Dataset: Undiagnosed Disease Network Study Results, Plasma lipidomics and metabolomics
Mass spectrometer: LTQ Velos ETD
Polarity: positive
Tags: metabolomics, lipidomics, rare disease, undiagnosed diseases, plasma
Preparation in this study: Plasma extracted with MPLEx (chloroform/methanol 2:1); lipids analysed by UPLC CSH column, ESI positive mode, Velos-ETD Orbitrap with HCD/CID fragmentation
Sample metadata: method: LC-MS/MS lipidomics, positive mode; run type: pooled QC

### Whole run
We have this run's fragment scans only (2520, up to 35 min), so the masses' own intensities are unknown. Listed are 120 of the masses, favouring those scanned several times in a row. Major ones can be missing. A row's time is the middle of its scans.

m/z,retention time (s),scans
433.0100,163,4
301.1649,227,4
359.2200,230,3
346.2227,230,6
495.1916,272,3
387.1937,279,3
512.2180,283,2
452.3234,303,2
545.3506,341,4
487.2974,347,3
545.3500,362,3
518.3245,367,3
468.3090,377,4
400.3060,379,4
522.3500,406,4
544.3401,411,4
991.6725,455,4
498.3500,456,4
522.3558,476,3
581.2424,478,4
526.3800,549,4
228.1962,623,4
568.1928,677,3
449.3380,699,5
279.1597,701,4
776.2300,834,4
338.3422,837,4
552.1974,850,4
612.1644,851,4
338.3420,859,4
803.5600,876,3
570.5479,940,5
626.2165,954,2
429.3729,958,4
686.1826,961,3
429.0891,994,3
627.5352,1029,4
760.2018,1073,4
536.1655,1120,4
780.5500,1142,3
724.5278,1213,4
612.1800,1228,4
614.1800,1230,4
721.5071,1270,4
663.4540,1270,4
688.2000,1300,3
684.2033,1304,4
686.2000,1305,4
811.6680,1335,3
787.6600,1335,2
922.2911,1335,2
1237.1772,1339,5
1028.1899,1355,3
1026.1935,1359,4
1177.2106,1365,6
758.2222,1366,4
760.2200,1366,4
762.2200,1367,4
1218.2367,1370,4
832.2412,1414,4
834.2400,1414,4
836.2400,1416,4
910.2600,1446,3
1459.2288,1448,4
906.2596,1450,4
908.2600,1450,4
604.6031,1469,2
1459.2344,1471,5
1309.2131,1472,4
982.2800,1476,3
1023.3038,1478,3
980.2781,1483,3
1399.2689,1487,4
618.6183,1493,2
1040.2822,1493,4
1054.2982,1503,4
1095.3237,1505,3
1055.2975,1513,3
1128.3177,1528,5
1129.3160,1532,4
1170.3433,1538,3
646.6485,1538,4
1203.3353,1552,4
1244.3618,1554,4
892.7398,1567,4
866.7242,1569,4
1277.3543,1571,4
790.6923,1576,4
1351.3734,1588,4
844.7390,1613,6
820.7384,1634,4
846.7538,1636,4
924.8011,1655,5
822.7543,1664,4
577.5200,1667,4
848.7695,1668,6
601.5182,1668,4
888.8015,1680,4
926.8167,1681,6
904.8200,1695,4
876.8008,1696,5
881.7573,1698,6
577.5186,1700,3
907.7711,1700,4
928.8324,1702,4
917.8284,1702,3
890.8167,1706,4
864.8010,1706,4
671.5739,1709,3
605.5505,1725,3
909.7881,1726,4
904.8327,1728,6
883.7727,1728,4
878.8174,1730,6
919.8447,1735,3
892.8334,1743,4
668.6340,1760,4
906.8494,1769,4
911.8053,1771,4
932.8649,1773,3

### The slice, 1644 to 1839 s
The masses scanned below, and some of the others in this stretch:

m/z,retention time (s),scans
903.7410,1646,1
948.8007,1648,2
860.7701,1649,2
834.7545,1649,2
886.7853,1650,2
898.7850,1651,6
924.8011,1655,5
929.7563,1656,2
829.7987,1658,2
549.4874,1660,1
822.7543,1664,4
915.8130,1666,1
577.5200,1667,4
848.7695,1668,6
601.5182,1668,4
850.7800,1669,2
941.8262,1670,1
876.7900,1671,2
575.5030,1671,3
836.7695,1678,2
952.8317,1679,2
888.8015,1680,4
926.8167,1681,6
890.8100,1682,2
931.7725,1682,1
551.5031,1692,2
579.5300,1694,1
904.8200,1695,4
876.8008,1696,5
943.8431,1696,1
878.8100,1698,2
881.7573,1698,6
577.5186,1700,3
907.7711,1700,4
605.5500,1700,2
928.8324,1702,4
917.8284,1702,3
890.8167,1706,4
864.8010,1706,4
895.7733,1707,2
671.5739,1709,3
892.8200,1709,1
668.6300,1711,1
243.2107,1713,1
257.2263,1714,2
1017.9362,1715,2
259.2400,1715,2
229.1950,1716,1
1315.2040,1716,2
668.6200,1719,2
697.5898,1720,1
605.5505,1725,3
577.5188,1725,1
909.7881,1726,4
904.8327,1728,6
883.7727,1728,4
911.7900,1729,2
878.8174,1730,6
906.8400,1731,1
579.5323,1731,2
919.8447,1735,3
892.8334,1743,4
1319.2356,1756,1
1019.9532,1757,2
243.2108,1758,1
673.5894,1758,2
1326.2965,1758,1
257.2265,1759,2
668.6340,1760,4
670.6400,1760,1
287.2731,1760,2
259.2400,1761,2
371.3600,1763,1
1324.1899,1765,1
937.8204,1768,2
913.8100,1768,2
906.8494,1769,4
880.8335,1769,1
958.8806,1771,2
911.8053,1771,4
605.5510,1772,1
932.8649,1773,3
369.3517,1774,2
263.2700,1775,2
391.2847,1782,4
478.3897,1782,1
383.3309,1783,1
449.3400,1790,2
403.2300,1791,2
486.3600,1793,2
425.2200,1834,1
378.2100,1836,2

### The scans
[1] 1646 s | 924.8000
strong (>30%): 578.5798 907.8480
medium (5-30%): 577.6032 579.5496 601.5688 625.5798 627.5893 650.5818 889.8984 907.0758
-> Ion formula probably C59H106NO6+.

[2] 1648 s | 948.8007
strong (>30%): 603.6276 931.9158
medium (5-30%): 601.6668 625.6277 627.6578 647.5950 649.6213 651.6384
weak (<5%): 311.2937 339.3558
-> Ion formula probably C61H106NO6+. This scan alone may not settle the call.

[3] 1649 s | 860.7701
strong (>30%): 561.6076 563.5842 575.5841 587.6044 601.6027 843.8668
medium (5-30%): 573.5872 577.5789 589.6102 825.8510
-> Ion formula probably C54H102NO6+.

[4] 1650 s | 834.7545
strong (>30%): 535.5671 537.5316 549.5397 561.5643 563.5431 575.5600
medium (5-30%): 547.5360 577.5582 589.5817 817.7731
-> Ion formula probably C52H100NO6+. This scan alone may not settle the call.

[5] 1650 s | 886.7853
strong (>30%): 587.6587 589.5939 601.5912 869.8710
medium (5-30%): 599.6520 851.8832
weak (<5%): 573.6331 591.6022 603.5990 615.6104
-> Ion formula probably C56H104NO6+.

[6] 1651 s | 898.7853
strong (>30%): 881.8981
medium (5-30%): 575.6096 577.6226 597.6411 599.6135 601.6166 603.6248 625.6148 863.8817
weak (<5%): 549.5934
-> The ion is C57H104NO6+. This scan alone may not settle the call.

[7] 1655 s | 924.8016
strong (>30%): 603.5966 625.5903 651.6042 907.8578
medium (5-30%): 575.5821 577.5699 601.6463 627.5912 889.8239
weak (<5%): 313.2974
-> The ion is C59H106NO6+.

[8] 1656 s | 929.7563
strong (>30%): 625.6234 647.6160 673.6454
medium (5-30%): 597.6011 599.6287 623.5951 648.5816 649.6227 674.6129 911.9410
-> C59H102NaO6+; most likely C59H102O6 as [M+Na]+. No structure assigned. Likely class: Glycerolipids. This scan alone may not settle the call.
Assigned peaks:
673.6454 C43H86NaO3+
647.6160 C46H79O+
625.6234 C42H82NaO+
623.5951 C40H79O4+
597.6011 C42H77O+

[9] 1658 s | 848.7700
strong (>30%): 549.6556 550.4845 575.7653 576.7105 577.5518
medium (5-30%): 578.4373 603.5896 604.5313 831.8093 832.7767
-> Ion formula probably C53H102NO6+.

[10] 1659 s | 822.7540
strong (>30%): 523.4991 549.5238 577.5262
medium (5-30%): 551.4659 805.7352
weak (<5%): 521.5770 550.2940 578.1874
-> Ion formula probably C51H100NO6+.
Assigned peaks:
551.4659 C34H63O5+
549.5238 C36H69O3+

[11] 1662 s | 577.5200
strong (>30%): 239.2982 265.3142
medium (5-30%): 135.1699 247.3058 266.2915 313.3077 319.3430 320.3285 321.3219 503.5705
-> The ion is C37H69O4+. This scan alone may not settle the call.

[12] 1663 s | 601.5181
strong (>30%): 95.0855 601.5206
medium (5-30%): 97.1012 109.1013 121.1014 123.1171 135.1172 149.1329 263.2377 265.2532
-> C39H69O4+; most likely C39H70O5 as [M+H-H2O]+. No structure assigned.
Assigned peaks:
601.5206 precursor
265.2532 C18H33O+
263.2377 C18H31O+
149.1329 C11H17+
135.1172 C10H15+
123.1171 C9H15+
121.1014 C9H13+
109.1013 C8H13+
97.1012 C7H13+
95.0855 C7H11+

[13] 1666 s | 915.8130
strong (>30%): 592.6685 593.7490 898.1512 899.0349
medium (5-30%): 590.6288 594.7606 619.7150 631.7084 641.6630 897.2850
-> Ion formula probably C57H107N2O6+. This ion alone may not settle the call.

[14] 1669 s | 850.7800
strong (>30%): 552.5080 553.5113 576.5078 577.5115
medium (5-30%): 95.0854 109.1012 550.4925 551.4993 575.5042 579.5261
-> The ion is C53H102NO6+. The selected precursor is its M+2 isotope peak.

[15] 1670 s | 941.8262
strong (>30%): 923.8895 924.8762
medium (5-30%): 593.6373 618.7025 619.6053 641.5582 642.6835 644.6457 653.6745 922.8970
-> The ion is C59H109N2O6+. This ion alone may not settle the call.

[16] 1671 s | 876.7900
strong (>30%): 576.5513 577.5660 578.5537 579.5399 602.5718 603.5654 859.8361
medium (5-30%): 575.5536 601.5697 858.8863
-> Ion formula probably C55H104NO6+. The selected precursor is its M+2 isotope peak.

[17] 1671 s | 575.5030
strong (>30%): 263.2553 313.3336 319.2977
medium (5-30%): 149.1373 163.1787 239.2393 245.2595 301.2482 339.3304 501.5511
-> Ion formula probably C37H67O4+. This scan alone may not settle the call.

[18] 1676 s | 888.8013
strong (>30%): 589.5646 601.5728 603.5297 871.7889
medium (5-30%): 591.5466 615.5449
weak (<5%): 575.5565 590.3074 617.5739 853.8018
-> The ion is C56H106NO6+.

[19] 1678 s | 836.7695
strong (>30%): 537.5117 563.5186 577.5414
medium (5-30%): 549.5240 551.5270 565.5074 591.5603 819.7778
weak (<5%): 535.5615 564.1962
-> Ion formula probably C52H102NO6+. This scan alone may not settle the call.
Assigned peaks:
549.5240 C36H69O3+

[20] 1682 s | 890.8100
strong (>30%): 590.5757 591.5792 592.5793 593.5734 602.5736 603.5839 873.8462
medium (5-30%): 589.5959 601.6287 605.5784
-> Ion formula probably C56H106NO6+. The selected precursor is its M+2 isotope peak.

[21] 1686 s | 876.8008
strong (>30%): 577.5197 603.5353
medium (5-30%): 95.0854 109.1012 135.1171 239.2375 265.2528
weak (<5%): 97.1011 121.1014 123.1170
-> triacylglycerol; TG 52:2; C55H102O6; [M+NH4]+.
Assigned peaks:
603.5353 C39H71O4+
577.5197 C37H69O4+
265.2528 C18H33O+
239.2375 C16H31O+
135.1171 C10H15+
123.1170 C9H15+
121.1014 C9H13+
109.1012 C8H13+
97.1011 C7H13+
95.0854 C7H11+

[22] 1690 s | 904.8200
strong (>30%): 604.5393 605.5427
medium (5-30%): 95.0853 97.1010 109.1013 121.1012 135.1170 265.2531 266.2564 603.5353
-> Ion formula probably C57H108NO6+. The selected precursor is its M+2 isotope peak.

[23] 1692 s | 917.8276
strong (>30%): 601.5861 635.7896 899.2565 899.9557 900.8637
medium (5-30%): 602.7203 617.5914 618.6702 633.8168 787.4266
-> Ion formula probably C57H109N2O6+. This scan alone may not settle the call.

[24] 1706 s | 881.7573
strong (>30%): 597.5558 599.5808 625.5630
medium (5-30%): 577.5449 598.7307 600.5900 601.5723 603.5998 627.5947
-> This mass peaks at the same time as that of scan 21, and together they fit one molecule, C55H102O6, as [M+NH4]+ there and [M+Na]+ here. So this ion is probably C55H102NaO6+.

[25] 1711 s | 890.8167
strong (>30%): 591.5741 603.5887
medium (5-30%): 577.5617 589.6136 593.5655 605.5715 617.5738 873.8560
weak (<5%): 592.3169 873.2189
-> Ion formula probably C56H108NO6+.
Assigned peaks:
617.5738 C37H77O6+
591.5741 C39H75O3+

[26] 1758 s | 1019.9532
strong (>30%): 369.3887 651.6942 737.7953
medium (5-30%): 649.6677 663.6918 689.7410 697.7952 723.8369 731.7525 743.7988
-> Ion formula probably C72H123O2+. This scan alone may not settle the call. Much of the strong signal is not assigned to this ion.

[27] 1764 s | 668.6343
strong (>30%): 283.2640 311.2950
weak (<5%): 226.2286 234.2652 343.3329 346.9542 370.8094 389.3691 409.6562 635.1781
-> Ion formula probably C45H82NO2+.
Assigned peaks:
311.2950 C20H39O2+
283.2640 C18H35O2+

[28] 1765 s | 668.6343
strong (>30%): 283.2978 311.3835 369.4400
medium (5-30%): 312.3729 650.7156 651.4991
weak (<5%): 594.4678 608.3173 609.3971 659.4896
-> Ion formula probably C45H82NO2+. This scan alone may not settle the call.

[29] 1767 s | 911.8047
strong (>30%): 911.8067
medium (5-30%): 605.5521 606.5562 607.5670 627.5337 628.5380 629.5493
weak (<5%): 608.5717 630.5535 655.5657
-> C57H108NaO6+; most likely C57H108O6 as [M+Na]+. No structure assigned. Likely class: Glycerolipids.
Assigned peaks:
911.8067 precursor
655.5657 C41H76NaO4+
627.5337 C39H72NaO4+

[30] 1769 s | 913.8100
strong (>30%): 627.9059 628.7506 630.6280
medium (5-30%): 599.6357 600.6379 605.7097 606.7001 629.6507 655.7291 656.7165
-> Ion formula probably C57H108NaO6+. The selected precursor is its M+2 isotope peak.

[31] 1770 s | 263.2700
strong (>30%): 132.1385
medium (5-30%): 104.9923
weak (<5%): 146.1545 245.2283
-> Ion formula probably C14H35N2O2+.
Assigned peaks:
132.1385 C7H18NO+ (C7H17NO lost)

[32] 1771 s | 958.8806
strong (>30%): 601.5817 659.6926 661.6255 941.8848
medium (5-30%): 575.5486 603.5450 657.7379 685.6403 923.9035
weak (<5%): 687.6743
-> The ion is C61H116NO6+. Likely class: Glycerolipids. This scan alone may not settle the call.
Assigned peaks:
685.6403 C45H83NO3+•
601.5817 C40H75NO2+•

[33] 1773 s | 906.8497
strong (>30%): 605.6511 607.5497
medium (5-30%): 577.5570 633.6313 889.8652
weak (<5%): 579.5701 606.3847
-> Elutes with scan 29, and together they fit one molecule, C57H108O6, as [M+Na]+ there and [M+NH4]+ here. So this ion is probably C57H112NO6+.
Assigned peaks:
577.5570 C38H73O3+

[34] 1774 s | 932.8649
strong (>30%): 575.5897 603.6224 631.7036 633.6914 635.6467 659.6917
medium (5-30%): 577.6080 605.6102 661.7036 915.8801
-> Ion formula probably C59H114NO6+.

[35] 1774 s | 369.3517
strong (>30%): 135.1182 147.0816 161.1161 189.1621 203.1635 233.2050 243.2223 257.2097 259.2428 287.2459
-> Ion formula probably C27H45+. This scan alone may not settle the call. Much of the strong signal is not assigned to this ion.

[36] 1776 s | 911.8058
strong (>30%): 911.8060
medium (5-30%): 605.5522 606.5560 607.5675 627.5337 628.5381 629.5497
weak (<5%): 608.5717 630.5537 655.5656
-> C57H108NaO6+; most likely C57H108O6 as [M+Na]+. No structure assigned. Likely class: Glycerolipids.
Assigned peaks:
911.8060 precursor
655.5656 C41H76NaO4+
627.5337 C39H72NaO4+

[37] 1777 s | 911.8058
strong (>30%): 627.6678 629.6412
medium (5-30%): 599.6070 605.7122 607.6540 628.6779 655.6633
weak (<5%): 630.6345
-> The ion is C57H108NaO6+. This scan alone may not settle the call.

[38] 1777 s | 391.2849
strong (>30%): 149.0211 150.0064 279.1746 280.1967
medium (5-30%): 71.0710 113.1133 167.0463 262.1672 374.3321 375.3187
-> Ion formula probably C24H39O4+. Much of the strong signal is not assigned to this ion.

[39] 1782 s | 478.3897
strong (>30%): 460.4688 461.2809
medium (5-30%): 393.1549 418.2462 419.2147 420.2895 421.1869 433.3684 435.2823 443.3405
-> Ion formula probably C29H52NO4+. This scan alone may not settle the call.

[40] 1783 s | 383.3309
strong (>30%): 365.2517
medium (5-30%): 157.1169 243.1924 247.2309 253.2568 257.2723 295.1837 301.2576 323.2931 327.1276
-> Ion formula probably C27H43O+. This scan alone may not settle the call.

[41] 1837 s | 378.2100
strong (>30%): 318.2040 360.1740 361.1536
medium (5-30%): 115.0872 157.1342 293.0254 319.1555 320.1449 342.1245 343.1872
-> Small ions: 157.1342 C8H17N2O+, 115.0872 C5H11N2O+.

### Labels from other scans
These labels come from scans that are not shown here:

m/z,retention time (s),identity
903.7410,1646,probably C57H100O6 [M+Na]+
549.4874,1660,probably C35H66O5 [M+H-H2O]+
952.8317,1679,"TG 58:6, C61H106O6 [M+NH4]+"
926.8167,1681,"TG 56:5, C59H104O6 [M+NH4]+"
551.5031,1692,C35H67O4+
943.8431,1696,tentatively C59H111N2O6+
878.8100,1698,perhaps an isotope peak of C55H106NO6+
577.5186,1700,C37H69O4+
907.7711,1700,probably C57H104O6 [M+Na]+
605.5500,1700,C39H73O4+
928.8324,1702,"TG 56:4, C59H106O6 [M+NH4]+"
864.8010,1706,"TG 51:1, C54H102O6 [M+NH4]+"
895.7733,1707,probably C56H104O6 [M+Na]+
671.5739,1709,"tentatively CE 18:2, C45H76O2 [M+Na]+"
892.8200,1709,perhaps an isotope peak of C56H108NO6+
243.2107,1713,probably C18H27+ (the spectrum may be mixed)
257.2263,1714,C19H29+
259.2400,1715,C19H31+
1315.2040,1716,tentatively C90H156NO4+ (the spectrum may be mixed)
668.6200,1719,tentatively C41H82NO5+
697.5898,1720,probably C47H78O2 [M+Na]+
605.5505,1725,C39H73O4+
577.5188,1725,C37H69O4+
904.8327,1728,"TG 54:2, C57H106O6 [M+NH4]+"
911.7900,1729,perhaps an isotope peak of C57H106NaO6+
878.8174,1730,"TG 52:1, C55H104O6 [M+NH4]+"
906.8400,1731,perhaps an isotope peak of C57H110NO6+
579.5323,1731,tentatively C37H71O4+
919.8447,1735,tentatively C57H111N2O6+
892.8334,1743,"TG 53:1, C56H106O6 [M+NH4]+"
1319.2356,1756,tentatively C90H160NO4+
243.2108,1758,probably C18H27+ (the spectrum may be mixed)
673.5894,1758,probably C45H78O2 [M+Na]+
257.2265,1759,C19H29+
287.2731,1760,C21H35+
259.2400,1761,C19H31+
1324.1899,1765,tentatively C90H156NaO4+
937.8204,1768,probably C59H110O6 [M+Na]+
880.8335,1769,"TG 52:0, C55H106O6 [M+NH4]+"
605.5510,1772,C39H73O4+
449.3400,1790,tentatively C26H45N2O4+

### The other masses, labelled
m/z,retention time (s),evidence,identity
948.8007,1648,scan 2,tentatively C61H106NO6+
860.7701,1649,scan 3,tentatively C54H102NO6+
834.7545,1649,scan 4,tentatively C52H100NO6+
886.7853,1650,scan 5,tentatively C56H104NO6+
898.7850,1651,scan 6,probably C57H104NO6+
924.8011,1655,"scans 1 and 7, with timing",probably [M+NH4]+ of the molecule that gives 929.7563 (C59H102O6)
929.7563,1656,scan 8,probably C59H102O6 [M+Na]+
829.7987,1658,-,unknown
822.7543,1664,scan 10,tentatively C51H100NO6+
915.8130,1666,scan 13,tentatively C57H107N2O6+
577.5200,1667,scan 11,probably C37H69O4+
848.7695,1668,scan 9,tentatively C53H102NO6+
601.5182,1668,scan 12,probably C39H70O5 [M+H-H2O]+
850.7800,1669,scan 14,perhaps an isotope peak of C53H102NO6+
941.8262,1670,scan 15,probably C59H109N2O6+
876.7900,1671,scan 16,perhaps an isotope peak of C55H104NO6+
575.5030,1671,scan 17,tentatively C37H67O4+
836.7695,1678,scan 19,tentatively C52H102NO6+
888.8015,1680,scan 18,probably C56H106NO6+
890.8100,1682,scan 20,perhaps an isotope peak of C56H106NO6+
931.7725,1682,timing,probably [M+Na]+ of the molecule that gives 926.8167 (TG 56:5)
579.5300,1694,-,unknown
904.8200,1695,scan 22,perhaps an isotope peak of C57H108NO6+
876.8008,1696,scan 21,"TG 52:2, C55H102O6 [M+NH4]+"
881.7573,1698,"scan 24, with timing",probably [M+Na]+ of the molecule that gives 876.8008 (TG 52:2)
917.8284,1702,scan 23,tentatively C57H109N2O6+
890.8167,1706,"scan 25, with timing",probably [M+NH4]+ of the molecule that gives 895.7733 (C56H104O6)
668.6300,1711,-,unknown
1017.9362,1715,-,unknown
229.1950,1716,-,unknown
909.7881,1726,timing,probably [M+Na]+ of the molecule that gives 904.8327 (TG 54:2)
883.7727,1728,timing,probably [M+Na]+ of the molecule that gives 878.8174 (TG 52:1)
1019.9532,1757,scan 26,tentatively C72H123O2+ (the spectrum may be mixed)
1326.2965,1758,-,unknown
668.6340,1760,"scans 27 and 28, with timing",probably [M+NH4]+ of the molecule that gives 673.5894 (C45H78O2)
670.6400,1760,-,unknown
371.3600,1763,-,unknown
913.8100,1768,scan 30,perhaps an isotope peak of C57H108NaO6+
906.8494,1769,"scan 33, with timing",probably [M+NH4]+ of the molecule that gives 911.8053 (C57H108O6)
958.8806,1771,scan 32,probably C61H116NO6+
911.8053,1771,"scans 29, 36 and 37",probably C57H108O6 [M+Na]+
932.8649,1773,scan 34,tentatively C59H114NO6+
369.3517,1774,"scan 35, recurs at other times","tentatively C27H45+ (the spectrum may be mixed) (perhaps background, or a peak's tail)"
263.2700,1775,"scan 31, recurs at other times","tentatively C14H35N2O2+ (perhaps background, or a peak's tail)"
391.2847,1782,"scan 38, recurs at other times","tentatively C24H39O4+ (the spectrum may be mixed) (perhaps background, or a peak's tail)"
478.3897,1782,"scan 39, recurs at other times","tentatively C29H52NO4+ (perhaps background, or a peak's tail)"
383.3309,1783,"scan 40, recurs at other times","tentatively C27H43O+ (perhaps background, or a peak's tail)"
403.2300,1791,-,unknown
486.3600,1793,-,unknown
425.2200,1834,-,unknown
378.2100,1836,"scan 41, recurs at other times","unknown (perhaps background, or a peak's tail)"

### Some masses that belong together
- At 1656 s, 2 masses probably come from one molecule, C59H102O6: 929.7563 [M+Na]+ and 924.8011 [M+NH4]+.
- At 1681 s, 2 masses probably come from one molecule, TG 56:5 (C59H104O6): 926.8167 [M+NH4]+ and 931.7725 [M+Na]+.
- At 1696 s, 2 masses probably come from one molecule, TG 52:2 (C55H102O6): 876.8008 [M+NH4]+ and 881.7573 [M+Na]+.
- At 1707 s, 2 masses probably come from one molecule, C56H104O6: 895.7733 [M+Na]+ and 890.8167 [M+NH4]+.
- At 1728 s, 2 masses probably come from one molecule, TG 54:2 (C57H106O6): 904.8327 [M+NH4]+ and 909.7881 [M+Na]+.
- At 1730 s, 2 masses probably come from one molecule, TG 52:1 (C55H104O6): 878.8174 [M+NH4]+ and 883.7727 [M+Na]+.
- At 1758 s, 2 masses probably come from one molecule, C45H78O2: 673.5894 [M+Na]+ and 668.6340 [M+NH4]+.
- At 1771 s, 2 masses probably come from one molecule, C57H108O6: 911.8053 [M+Na]+ and 906.8494 [M+NH4]+.